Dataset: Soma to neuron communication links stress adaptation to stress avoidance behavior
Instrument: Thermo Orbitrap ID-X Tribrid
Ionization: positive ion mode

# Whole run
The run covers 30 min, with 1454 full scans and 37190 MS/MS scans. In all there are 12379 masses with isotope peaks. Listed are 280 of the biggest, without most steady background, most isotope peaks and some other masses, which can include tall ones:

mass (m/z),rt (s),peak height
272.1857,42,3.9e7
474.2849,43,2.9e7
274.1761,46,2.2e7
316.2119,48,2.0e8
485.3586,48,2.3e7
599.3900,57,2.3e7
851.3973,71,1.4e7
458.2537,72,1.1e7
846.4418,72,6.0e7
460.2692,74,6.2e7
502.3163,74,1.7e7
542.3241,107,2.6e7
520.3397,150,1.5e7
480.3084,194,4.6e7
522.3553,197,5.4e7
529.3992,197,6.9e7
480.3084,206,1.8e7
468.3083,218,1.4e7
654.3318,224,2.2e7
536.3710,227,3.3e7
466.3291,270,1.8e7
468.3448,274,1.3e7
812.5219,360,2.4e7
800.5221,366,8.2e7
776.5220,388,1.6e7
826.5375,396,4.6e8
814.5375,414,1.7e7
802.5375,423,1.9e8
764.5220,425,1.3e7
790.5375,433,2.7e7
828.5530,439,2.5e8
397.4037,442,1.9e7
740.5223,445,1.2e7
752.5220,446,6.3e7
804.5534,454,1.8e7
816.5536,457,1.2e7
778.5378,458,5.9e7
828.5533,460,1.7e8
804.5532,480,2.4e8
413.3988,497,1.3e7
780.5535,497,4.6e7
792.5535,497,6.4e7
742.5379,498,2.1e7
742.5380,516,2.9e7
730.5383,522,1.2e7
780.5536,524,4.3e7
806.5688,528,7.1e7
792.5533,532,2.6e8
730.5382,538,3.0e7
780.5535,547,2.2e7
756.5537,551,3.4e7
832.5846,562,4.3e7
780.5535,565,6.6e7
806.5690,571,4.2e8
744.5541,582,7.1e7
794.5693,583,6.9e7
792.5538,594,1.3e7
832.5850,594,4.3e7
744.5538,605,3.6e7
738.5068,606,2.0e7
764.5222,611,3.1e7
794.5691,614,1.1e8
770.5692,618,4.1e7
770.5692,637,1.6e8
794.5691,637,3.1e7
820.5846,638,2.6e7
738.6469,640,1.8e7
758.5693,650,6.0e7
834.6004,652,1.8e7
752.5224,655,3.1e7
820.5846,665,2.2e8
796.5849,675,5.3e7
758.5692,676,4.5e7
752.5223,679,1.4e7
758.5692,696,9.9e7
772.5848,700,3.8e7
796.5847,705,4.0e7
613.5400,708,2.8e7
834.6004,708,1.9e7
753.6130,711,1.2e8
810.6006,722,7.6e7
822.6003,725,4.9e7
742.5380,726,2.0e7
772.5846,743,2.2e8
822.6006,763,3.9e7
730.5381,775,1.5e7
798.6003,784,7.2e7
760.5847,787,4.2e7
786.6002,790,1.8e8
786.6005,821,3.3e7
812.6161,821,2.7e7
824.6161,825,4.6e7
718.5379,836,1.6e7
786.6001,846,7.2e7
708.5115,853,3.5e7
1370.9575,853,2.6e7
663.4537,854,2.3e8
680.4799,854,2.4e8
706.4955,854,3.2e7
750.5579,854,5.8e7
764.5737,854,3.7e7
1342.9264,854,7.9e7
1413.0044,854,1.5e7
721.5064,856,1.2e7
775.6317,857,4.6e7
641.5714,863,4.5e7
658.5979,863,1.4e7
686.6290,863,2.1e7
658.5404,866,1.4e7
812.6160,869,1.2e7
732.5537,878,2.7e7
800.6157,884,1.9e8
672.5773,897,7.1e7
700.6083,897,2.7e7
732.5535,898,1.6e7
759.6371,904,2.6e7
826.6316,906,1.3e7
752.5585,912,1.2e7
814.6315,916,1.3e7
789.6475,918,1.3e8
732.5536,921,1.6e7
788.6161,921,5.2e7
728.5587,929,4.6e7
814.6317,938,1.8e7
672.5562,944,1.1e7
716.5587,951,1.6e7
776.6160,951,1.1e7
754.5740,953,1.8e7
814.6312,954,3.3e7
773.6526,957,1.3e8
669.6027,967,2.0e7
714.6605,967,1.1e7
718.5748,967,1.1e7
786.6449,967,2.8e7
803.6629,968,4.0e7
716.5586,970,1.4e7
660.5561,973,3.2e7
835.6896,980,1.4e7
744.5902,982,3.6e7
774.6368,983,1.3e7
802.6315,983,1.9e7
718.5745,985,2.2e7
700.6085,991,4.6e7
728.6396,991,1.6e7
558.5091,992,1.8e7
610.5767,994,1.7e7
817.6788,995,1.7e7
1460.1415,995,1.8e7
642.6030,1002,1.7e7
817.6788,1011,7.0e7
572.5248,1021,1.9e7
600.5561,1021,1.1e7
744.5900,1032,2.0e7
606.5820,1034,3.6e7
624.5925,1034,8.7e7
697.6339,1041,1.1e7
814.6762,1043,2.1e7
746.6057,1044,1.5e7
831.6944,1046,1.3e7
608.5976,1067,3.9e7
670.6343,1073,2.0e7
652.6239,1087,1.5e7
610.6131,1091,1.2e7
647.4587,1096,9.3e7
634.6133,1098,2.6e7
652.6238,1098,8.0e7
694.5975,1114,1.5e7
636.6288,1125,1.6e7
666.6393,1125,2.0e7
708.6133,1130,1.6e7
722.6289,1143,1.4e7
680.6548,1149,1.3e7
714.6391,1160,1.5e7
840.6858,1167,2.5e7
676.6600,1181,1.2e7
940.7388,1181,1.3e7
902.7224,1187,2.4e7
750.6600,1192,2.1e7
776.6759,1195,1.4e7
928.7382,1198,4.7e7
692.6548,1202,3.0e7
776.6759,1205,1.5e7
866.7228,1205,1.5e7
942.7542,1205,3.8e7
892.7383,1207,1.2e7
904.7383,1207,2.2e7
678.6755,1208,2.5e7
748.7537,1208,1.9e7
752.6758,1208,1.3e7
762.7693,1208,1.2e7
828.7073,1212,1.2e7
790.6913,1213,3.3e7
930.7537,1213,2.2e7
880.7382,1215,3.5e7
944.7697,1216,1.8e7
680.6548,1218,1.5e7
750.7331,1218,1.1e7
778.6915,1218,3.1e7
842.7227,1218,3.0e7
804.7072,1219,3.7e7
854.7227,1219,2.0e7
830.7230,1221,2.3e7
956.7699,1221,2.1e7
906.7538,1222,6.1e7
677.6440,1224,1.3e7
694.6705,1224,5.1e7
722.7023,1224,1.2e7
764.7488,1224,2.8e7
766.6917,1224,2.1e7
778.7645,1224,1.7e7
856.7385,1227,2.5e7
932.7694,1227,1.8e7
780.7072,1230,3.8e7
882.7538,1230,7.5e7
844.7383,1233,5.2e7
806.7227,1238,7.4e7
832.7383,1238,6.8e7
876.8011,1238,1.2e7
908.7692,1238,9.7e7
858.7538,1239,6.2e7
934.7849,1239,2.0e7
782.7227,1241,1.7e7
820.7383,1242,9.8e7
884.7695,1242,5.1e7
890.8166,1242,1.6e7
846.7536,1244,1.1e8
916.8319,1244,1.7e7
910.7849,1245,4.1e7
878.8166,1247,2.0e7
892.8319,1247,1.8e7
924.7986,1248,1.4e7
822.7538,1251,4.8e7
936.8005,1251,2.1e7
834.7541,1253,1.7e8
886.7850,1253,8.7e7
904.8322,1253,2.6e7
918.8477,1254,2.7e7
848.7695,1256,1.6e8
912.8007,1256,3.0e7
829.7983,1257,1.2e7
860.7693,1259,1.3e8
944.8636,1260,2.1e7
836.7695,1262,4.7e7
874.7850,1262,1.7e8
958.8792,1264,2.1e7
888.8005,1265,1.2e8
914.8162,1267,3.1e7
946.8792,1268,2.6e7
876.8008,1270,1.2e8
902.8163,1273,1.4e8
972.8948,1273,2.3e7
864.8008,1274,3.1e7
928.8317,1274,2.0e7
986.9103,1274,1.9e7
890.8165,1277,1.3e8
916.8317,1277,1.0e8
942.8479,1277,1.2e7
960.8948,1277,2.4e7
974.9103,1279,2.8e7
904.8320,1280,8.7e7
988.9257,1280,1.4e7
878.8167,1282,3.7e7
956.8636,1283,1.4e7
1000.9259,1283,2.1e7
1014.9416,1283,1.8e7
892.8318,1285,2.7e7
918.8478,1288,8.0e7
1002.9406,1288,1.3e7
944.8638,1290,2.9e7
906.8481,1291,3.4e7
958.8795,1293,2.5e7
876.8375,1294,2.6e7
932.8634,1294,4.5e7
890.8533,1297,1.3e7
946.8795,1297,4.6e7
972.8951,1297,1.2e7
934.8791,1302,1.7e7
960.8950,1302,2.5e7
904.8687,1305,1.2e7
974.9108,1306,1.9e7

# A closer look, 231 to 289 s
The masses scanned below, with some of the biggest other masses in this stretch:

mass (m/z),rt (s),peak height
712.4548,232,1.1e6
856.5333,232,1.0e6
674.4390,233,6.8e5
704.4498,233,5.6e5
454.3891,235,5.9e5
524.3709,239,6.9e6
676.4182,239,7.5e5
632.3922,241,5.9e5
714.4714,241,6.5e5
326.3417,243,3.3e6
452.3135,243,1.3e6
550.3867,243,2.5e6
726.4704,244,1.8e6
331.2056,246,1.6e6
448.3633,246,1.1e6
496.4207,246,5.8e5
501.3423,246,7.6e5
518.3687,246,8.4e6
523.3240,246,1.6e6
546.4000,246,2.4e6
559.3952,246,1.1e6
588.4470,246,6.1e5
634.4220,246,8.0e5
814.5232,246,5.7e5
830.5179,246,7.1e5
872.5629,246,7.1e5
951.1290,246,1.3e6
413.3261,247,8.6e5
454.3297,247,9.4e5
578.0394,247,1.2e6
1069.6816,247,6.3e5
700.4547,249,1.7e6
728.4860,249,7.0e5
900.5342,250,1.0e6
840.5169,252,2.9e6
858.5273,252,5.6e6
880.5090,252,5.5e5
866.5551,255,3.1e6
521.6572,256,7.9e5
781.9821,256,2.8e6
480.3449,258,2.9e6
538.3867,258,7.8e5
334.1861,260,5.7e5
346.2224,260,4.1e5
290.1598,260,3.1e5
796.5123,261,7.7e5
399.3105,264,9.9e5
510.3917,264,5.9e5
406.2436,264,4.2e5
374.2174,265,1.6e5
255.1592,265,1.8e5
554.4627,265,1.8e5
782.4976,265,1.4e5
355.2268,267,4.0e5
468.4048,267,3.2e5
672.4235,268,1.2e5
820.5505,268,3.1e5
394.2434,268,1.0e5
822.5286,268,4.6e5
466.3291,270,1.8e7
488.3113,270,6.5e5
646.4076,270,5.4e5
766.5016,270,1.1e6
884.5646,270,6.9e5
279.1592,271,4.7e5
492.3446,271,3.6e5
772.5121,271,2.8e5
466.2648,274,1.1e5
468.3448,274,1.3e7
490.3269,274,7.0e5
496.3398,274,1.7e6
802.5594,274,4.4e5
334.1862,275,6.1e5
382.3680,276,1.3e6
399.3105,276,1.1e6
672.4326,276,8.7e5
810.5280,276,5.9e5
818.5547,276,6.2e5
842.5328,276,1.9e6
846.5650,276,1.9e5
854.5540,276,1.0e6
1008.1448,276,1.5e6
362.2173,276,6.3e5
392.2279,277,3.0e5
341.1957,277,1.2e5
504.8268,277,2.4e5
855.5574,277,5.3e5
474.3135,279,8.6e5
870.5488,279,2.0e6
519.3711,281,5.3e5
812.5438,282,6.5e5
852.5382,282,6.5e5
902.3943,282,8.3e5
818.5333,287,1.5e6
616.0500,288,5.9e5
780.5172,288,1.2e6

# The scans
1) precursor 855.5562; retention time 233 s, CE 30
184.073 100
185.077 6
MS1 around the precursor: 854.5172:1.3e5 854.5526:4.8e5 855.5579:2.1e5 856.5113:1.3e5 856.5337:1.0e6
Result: Best ion formula, uncertain: C46H81NO11P+. The selected precursor is its M+1 isotope peak. Estimated probability 0.69.

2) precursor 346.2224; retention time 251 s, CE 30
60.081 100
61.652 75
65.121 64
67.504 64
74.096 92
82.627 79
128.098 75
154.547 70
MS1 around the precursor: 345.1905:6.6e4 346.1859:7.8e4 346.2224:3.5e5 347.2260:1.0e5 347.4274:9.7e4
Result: Best ion formula, uncertain: C17H32NO6+. This scan alone may not settle the call. Some main peaks are unassigned, so the spectrum may be mixed.

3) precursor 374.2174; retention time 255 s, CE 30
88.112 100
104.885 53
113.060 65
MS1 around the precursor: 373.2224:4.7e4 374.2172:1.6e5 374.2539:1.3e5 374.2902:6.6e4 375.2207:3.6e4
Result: Best ion formula, uncertain: C18H32NO7+. This ion alone may not settle the call. Estimated probability 0.70. The spectrum may be mixed.
Peak assignments: 88.112 C5H14N+; 113.060 C6H9O2+

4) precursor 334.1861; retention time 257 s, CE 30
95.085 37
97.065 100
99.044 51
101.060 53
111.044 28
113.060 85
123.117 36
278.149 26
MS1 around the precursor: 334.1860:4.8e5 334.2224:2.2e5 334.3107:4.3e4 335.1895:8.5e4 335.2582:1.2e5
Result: Best ion formula, uncertain: C15H28NO7+. This scan alone may not settle the call. Estimated probability 0.88.
Peak assignments: 95.085 C7H11+; 97.065 C6H9O+; 99.044 C5H7O2+; 101.060 C5H9O2+; 111.044 C6H7O2+; 113.060 C6H9O2+; 123.117 C9H15+

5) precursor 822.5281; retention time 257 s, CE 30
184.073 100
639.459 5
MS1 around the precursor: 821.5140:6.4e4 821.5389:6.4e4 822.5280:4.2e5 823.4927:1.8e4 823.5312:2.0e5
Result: Best ion formula, uncertain: C45H77NO10P+.
Peak assignments: 184.073 C5H15NO4P+; 639.459 C33H68O9P+ (loss of C12H9NO)

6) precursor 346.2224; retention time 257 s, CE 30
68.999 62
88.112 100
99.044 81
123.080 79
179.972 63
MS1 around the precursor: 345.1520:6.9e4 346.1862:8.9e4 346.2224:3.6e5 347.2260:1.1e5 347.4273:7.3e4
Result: Composition C17H32NO6+; not identified further. This scan alone may not settle the call. Estimated probability 0.90.
Peak assignments: 88.112 C5H14N+; 99.044 C5H7O2+; 123.080 C8H11O+

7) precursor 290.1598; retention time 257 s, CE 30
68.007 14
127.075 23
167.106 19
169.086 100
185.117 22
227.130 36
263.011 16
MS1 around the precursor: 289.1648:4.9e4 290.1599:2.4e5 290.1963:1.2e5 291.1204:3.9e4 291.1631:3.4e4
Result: C13H24NO6+; most likely C13H20O6 as [M+NH4]+. No structure assigned. Estimated probability 0.83.
Peak assignments: 127.075 C7H11O2+ (loss of C6H13NO4); 167.106 C10H15O2+ (loss of C3H9NO4); 169.086 C9H13O3+ (loss of C4H11NO3); 185.117 C10H17O3+ (loss of C3H7NO3)

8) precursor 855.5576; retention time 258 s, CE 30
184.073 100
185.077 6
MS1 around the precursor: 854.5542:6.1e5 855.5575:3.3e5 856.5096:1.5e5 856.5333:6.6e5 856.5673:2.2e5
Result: Best ion formula, uncertain: C46H81NO11P+. The selected precursor is its M+1 isotope peak. Estimated probability 0.70.

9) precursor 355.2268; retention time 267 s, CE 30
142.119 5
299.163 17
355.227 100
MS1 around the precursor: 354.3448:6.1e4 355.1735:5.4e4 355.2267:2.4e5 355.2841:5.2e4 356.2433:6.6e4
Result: Best ion formula, uncertain: C23H31O3+. This scan alone may not settle the call. Estimated probability 0.71.
Peak assignments: 299.163 C19H23O3+ (loss of C4H8); 355.227 C23H31O3+ (precursor)

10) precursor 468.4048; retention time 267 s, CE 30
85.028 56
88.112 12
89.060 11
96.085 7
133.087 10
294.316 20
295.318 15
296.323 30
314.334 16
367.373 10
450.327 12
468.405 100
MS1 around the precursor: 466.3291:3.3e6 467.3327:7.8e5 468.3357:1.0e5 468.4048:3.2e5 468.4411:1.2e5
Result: Fragments with one fitting formula: 89.060 C4H9O2+, 88.112 C5H14N+, 85.028 C4H5O2+. Often a marker: 89.060 (polyethylene glycol unit); isomers are possible. Formula: undetermined. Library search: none. The spectrum may be mixed.

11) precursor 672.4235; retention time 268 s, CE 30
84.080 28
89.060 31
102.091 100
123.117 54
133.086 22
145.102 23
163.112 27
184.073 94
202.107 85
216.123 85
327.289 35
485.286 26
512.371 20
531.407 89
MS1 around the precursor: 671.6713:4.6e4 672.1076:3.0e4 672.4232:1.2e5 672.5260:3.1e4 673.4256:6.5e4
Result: Fragments with one fitting formula: 133.086 C6H13O3+, 123.117 C9H15+, 102.091 C5H12NO+, 89.060 C4H9O2+, 84.080 C5H10N+. Often a marker: 133.086 (polyethylene glycol unit), 89.060 (polyethylene glycol unit), 84.080 (lysine or pipecolate immonium); isomers are possible. Formula: undetermined. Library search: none.

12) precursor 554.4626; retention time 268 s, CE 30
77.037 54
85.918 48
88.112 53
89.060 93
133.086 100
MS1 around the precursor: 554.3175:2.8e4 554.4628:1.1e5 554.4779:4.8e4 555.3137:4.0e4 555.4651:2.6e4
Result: Best ion formula, uncertain: C29H64NO8+. This scan alone may not settle the call. Estimated probability 0.75. The spectrum may be mixed.

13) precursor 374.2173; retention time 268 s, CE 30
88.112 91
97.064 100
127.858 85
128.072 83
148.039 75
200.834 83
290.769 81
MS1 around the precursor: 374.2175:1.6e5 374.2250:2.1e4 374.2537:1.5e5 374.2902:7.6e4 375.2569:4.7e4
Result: Best ion formula, uncertain: C18H32NO7+. This scan alone may not settle the call. Some main peaks are unassigned, so the spectrum may be mixed. The spectrum may be mixed.

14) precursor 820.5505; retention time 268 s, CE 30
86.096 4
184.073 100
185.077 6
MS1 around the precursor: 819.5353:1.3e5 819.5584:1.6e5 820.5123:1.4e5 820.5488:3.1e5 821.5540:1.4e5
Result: Likely the lipid PC 38:7;O (C46H78NO9P, [M+H]+). Estimated probability 0.89.
Peak assignments: 86.096 C5H12N+; 184.073 C5H15NO4P+

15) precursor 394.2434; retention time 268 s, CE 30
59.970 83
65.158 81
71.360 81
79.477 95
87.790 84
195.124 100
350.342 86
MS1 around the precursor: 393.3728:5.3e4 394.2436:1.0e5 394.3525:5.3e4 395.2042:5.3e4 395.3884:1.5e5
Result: Best ion formula, uncertain: C18H36NO8+. This scan alone may not settle the call. Some main peaks are unassigned, so the spectrum may be mixed. The spectrum may be mixed.

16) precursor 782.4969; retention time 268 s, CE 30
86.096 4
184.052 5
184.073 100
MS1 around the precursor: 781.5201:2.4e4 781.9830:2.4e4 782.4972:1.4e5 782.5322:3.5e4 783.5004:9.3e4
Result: Best ion formula, uncertain: C42H73NO10P+. Estimated probability 0.79.
Ranked candidates for C42H72NO10P [M+H]+: 17% CCCCC=CCCCCCCCC(=O)OCC(COP(=O)([O-])OCC[N+](C)(C)C)OC(=O)CCCC=CCC1C=CC(=O)C1C=CC(O)CCCCC; 6% CCCCC=CCCCCCCCC(=O)OC(COC(=O)CCCC=CCC1C=CC(=O)C1C=CC(O)CCCCC)COP(=O)([O-])OCC[N+](C)(C)C; 77% none of these
Peak assignments: 86.096 C5H12N+; 184.073 C5H15NO4P+

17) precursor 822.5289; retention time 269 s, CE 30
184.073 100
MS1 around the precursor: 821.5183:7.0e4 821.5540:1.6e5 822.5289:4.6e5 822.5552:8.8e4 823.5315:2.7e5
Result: Best ion formula, uncertain: C45H77NO10P+.
Peak assignments: 184.073 C5H15NO4P+

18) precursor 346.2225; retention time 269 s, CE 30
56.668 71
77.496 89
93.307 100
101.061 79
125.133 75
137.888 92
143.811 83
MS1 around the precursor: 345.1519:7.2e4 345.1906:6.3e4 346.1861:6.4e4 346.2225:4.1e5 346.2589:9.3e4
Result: Best ion formula, uncertain: C17H32NO6+. This scan alone may not settle the call. Some main peaks are unassigned, so the spectrum may be mixed.

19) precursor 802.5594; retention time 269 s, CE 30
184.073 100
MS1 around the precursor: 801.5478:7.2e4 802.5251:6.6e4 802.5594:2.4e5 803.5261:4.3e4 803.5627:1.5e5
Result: Best ion formula, uncertain: C43H81NO10P+.
Peak assignments: 184.073 C5H15NO4P+

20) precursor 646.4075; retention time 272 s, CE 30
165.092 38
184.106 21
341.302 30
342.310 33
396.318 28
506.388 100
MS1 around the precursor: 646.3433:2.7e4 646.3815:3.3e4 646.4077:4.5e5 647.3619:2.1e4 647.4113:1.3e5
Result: Tentatively the lipid PE 28:3;O (C33H60NO9P, [M+H]+). This scan alone may not settle the call. Estimated probability 0.71.
Peak assignments: 506.388 C31H55O3P+•

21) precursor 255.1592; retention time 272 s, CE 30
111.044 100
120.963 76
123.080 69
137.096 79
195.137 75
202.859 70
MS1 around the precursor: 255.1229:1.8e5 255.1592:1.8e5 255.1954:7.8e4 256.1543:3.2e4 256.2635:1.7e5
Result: Best ion formula, uncertain: C14H23O4+. This scan alone may not settle the call. Estimated probability 0.88. The spectrum may be mixed.
Peak assignments: 111.044 C6H7O2+ (loss of C8H16O2); 123.080 C8H11O+ (loss of C6H12O3); 137.096 C9H13O+ (loss of C5H10O3); 195.137 C12H19O2+ (loss of C2H4O2)

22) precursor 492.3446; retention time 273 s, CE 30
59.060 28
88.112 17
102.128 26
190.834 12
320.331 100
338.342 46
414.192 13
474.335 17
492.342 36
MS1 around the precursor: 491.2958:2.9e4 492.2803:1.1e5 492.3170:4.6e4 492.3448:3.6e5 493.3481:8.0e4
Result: Composition C25H51NO6P+; not identified further. Estimated probability 1.00.
Peak assignments: 88.112 C5H14N+; 102.128 C6H16N+; 320.331 C22H42N+ (loss of C3H9O6P); 492.342 C25H51NO6P+ (precursor)

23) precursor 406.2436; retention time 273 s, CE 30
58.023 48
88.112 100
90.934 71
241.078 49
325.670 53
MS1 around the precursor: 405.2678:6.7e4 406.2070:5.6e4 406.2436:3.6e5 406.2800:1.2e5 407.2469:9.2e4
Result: Best ion formula, uncertain: C19H36NO8+. This scan alone may not settle the call. Some main peaks are unassigned, so the spectrum may be mixed.

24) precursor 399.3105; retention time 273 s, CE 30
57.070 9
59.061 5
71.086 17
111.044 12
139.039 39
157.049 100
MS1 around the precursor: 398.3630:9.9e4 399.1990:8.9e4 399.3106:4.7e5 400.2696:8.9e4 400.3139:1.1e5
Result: C23H43O5+; most likely C23H42O5 as [M+H]+. No structure assigned. Estimated probability 0.72.
Peak assignments: 57.070 C4H9+; 71.086 C5H11+; 111.044 C6H7O2+; 139.039 C7H7O3+; 157.049 C7H9O4+

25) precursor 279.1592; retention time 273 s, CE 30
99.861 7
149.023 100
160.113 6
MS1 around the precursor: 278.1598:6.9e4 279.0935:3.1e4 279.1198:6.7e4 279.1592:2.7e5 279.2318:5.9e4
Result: C16H23O4+; most likely C16H22O4 as [M+H]+. No structure assigned. This scan alone may not settle the call. Estimated probability 0.70.
Ranked candidates for C16H22O4 [M+H]+: 23% Dibutyl phthalate, CCCCOC(=O)c1ccccc1C(=O)OCCCC; 5% Diisobutyl phthalate, CC(C)COC(=O)c1ccccc1C(=O)OCC(C)C; 72% none of these
Peak assignments: 149.023 C8H5O3+ (loss of C8H18O)

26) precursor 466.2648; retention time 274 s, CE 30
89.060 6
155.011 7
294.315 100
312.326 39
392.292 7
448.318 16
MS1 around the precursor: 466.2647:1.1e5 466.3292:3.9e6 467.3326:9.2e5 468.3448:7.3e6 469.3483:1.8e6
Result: Best ion formula, uncertain: C21H40NO10+. The call may need more than this one scan. Estimated probability 0.60. The spectrum may be mixed.
Peak assignments: 89.060 C4H9O2+

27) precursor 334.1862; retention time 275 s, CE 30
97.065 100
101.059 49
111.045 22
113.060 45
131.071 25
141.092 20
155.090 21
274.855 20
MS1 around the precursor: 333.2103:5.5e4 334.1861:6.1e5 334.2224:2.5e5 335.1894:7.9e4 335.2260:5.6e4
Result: Composition C15H28NO7+; not identified further. This scan alone may not settle the call. Estimated probability 0.95.
Peak assignments: 97.065 C6H9O+; 101.059 C5H9O2+; 111.045 C6H7O2+; 113.060 C6H9O2+; 141.092 C8H13O2+ (loss of C7H15NO5)

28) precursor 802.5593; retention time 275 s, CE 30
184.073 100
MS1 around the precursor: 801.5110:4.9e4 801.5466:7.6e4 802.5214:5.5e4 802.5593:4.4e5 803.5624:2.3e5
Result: Best ion formula, uncertain: C43H81NO10P+.
Peak assignments: 184.073 C5H15NO4P+

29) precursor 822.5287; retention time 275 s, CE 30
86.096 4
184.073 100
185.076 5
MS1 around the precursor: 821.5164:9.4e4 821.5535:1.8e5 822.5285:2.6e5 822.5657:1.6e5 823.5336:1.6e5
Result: Best ion formula, uncertain: C45H77NO10P+.
Peak assignments: 86.096 C5H12N+; 184.073 C5H15NO4P+

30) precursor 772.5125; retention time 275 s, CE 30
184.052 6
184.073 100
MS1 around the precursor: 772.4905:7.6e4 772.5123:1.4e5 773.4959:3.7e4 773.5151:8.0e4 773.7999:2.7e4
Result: Likely the lipid PS 35:3 (C41H74NO10P, [M+H]+). Estimated probability 0.72.
Peak assignments: 184.073 C5H15NO4P+

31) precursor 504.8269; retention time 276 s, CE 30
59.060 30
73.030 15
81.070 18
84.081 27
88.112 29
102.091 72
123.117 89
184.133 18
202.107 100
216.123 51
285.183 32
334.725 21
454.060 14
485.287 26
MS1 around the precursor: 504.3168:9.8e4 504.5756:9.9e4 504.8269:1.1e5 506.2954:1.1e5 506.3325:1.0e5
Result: Fragments with one fitting formula: 123.117 C9H15+, 102.091 C5H12NO+, 88.112 C5H14N+, 84.081 C5H10N+, 81.070 C6H9+, 59.060 C2H7N2+. Often a marker: 84.081 (lysine or pipecolate immonium); isomers are possible. Formula: undetermined. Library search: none. The spectrum may be mixed.

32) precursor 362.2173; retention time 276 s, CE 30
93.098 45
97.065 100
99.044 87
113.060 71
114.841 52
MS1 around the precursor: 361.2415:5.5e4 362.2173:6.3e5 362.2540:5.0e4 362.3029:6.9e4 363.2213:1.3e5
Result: Best ion formula, uncertain: C17H32NO7+. Estimated probability 0.64.
Ranked candidates for C17H28O7 [M+NH4]+: 26% [6-oxo-6-(2-prop-2-enoyloxyethoxy)hexyl] 6-hydroxyhexanoate, C=CC(=O)OCCOC(=O)CCCCCOC(=O)CCCCCO; 74% none of these
Peak assignments: 97.065 C6H9O+; 99.044 C5H7O2+; 113.060 C6H9O2+

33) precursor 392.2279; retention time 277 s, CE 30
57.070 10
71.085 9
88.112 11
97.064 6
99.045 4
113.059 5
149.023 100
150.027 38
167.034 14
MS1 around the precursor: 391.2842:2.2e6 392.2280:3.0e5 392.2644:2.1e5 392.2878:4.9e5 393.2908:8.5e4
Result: Best ion formula, uncertain: C18H34NO8+. This ion alone may not settle the call. Estimated probability 0.74. The spectrum may be mixed.
Peak assignments: 57.070 C4H9+; 71.085 C5H11+; 88.112 C5H14N+; 97.064 C6H9O+; 99.045 C5H7O2+; 113.059 C6H9O2+; 149.023 C8H5O3+; 167.034 C8H7O4+

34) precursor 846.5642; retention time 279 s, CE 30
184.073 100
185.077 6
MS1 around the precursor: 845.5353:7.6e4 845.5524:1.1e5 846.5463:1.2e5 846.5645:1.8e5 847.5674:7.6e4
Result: Tentatively the lipid PC 40:7;O2 (C48H82NO10P, [M+H-H2O]+). Estimated probability 0.64. The spectrum may be mixed.
Peak assignments: 184.073 C5H15NO4P+

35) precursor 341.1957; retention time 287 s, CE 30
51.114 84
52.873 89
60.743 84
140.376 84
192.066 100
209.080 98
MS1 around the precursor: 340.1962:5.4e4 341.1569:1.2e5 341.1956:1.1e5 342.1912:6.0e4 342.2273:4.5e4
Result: Best ion formula, uncertain: C18H29O6+. This ion alone may not settle the call. Some main peaks are unassigned, so the spectrum may be mixed. The spectrum may be mixed.

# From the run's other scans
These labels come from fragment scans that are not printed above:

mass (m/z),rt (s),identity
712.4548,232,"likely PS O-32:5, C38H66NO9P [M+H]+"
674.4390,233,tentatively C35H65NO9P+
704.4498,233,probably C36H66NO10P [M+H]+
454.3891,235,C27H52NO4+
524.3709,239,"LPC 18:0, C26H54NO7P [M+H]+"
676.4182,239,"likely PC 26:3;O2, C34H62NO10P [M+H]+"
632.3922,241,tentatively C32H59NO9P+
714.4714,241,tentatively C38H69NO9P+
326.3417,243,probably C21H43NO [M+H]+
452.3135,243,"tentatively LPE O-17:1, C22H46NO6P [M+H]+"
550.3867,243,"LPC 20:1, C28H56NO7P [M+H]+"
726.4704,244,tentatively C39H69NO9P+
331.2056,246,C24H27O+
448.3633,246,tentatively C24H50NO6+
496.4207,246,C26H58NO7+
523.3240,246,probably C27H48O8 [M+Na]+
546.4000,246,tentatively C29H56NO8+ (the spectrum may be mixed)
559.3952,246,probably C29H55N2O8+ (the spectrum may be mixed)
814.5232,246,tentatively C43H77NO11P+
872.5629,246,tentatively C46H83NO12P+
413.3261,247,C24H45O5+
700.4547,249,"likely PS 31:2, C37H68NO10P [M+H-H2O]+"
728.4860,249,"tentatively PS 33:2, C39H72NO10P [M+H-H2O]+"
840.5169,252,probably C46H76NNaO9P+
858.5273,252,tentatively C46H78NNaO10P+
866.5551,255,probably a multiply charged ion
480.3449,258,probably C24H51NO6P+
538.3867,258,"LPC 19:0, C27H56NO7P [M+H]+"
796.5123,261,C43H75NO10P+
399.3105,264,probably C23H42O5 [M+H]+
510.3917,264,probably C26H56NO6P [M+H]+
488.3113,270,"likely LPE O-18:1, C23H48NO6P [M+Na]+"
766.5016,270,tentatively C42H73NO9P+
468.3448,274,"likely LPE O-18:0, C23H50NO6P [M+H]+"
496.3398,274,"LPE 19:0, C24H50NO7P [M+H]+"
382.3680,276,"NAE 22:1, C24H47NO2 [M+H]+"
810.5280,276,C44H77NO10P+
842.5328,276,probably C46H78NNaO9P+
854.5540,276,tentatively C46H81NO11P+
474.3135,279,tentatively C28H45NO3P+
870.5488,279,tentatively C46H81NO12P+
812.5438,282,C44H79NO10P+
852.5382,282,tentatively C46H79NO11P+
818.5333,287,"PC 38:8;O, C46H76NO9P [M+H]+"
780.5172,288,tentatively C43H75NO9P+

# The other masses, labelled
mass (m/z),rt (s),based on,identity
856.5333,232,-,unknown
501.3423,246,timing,probably [M+H]+ of the molecule that gives 523.3240 (C27H48O8)
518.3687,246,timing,probably [M+NH4]+ of the molecule that gives 523.3240 (C27H48O8)
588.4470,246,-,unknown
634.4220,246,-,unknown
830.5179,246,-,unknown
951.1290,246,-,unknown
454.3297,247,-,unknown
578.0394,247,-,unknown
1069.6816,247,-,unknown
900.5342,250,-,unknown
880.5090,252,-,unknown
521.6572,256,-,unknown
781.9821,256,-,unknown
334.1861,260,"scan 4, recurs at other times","tentatively C15H28NO7+ (perhaps background, or a peak's tail)"
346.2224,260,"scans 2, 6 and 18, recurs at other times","tentatively C17H32NO6+ (the spectrum may be mixed) (perhaps background, or a peak's tail)"
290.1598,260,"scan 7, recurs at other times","probably C13H20O6 [M+NH4]+ (perhaps background, or a peak's tail)"
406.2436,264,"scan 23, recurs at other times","tentatively C19H36NO8+ (the spectrum may be mixed) (perhaps background, or a peak's tail)"
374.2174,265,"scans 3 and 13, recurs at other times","tentatively C18H32NO7+ (the spectrum may be mixed) (perhaps background, or a peak's tail)"
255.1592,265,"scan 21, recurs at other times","tentatively C14H23O4+ (the spectrum may be mixed) (perhaps background, or a peak's tail)"
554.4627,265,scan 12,tentatively C29H64NO8+ (the spectrum may be mixed)
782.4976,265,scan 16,tentatively C42H73NO10P+
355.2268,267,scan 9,tentatively C23H31O3+
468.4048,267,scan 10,unknown
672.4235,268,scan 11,unknown
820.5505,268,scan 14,"likely PC 38:7;O, C46H78NO9P [M+H]+"
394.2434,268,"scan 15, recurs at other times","tentatively C18H36NO8+ (the spectrum may be mixed) (perhaps background, or a peak's tail)"
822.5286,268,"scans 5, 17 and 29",tentatively C45H77NO10P+
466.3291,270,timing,probably [M+H]+ of the molecule that gives 488.3113 (likely LPE O-18:1)
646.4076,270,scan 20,"tentatively PE 28:3;O, C33H60NO9P [M+H]+"
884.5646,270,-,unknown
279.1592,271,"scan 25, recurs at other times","probably C16H22O4 [M+H]+ (perhaps background, or a peak's tail)"
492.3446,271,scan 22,C25H51NO6P+
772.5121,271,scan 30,"likely PS 35:3, C41H74NO10P [M+H]+"
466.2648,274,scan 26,tentatively C21H40NO10+ (the spectrum may be mixed)
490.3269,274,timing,probably [M+Na]+ of the molecule that gives 468.3448 (likely LPE O-18:0)
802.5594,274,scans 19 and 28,tentatively C43H81NO10P+
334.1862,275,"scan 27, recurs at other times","probably C15H28NO7+ (perhaps background, or a peak's tail)"
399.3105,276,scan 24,probably C23H42O5 [M+H]+
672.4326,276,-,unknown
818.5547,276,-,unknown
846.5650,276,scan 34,"tentatively PC 40:7;O2, C48H82NO10P [M+H-H2O]+ (the spectrum may be mixed)"
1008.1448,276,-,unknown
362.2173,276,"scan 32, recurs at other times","tentatively C17H32NO7+ (perhaps background, or a peak's tail)"
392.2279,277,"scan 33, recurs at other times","tentatively C18H34NO8+ (the spectrum may be mixed) (perhaps background, or a peak's tail)"
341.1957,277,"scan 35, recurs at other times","tentatively C18H29O6+ (the spectrum may be mixed) (perhaps background, or a peak's tail)"
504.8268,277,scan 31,unknown
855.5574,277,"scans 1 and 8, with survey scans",probably an isotope peak of 854.5540
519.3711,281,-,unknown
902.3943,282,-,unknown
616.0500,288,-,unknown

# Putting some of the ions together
- At 246 s, 3 masses probably come from one molecule, C27H48O8: 523.3240 [M+Na]+, 501.3423 [M+H]+ and 518.3687 [M+NH4]+.
- At 270 s, 2 masses probably come from one molecule, likely LPE O-18:1 (C23H48NO6P): 488.3113 [M+Na]+ and 466.3291 [M+H]+.
- At 274 s, 2 masses probably come from one molecule, likely LPE O-18:0 (C23H50NO6P): 468.3448 [M+H]+ and 490.3269 [M+Na]+.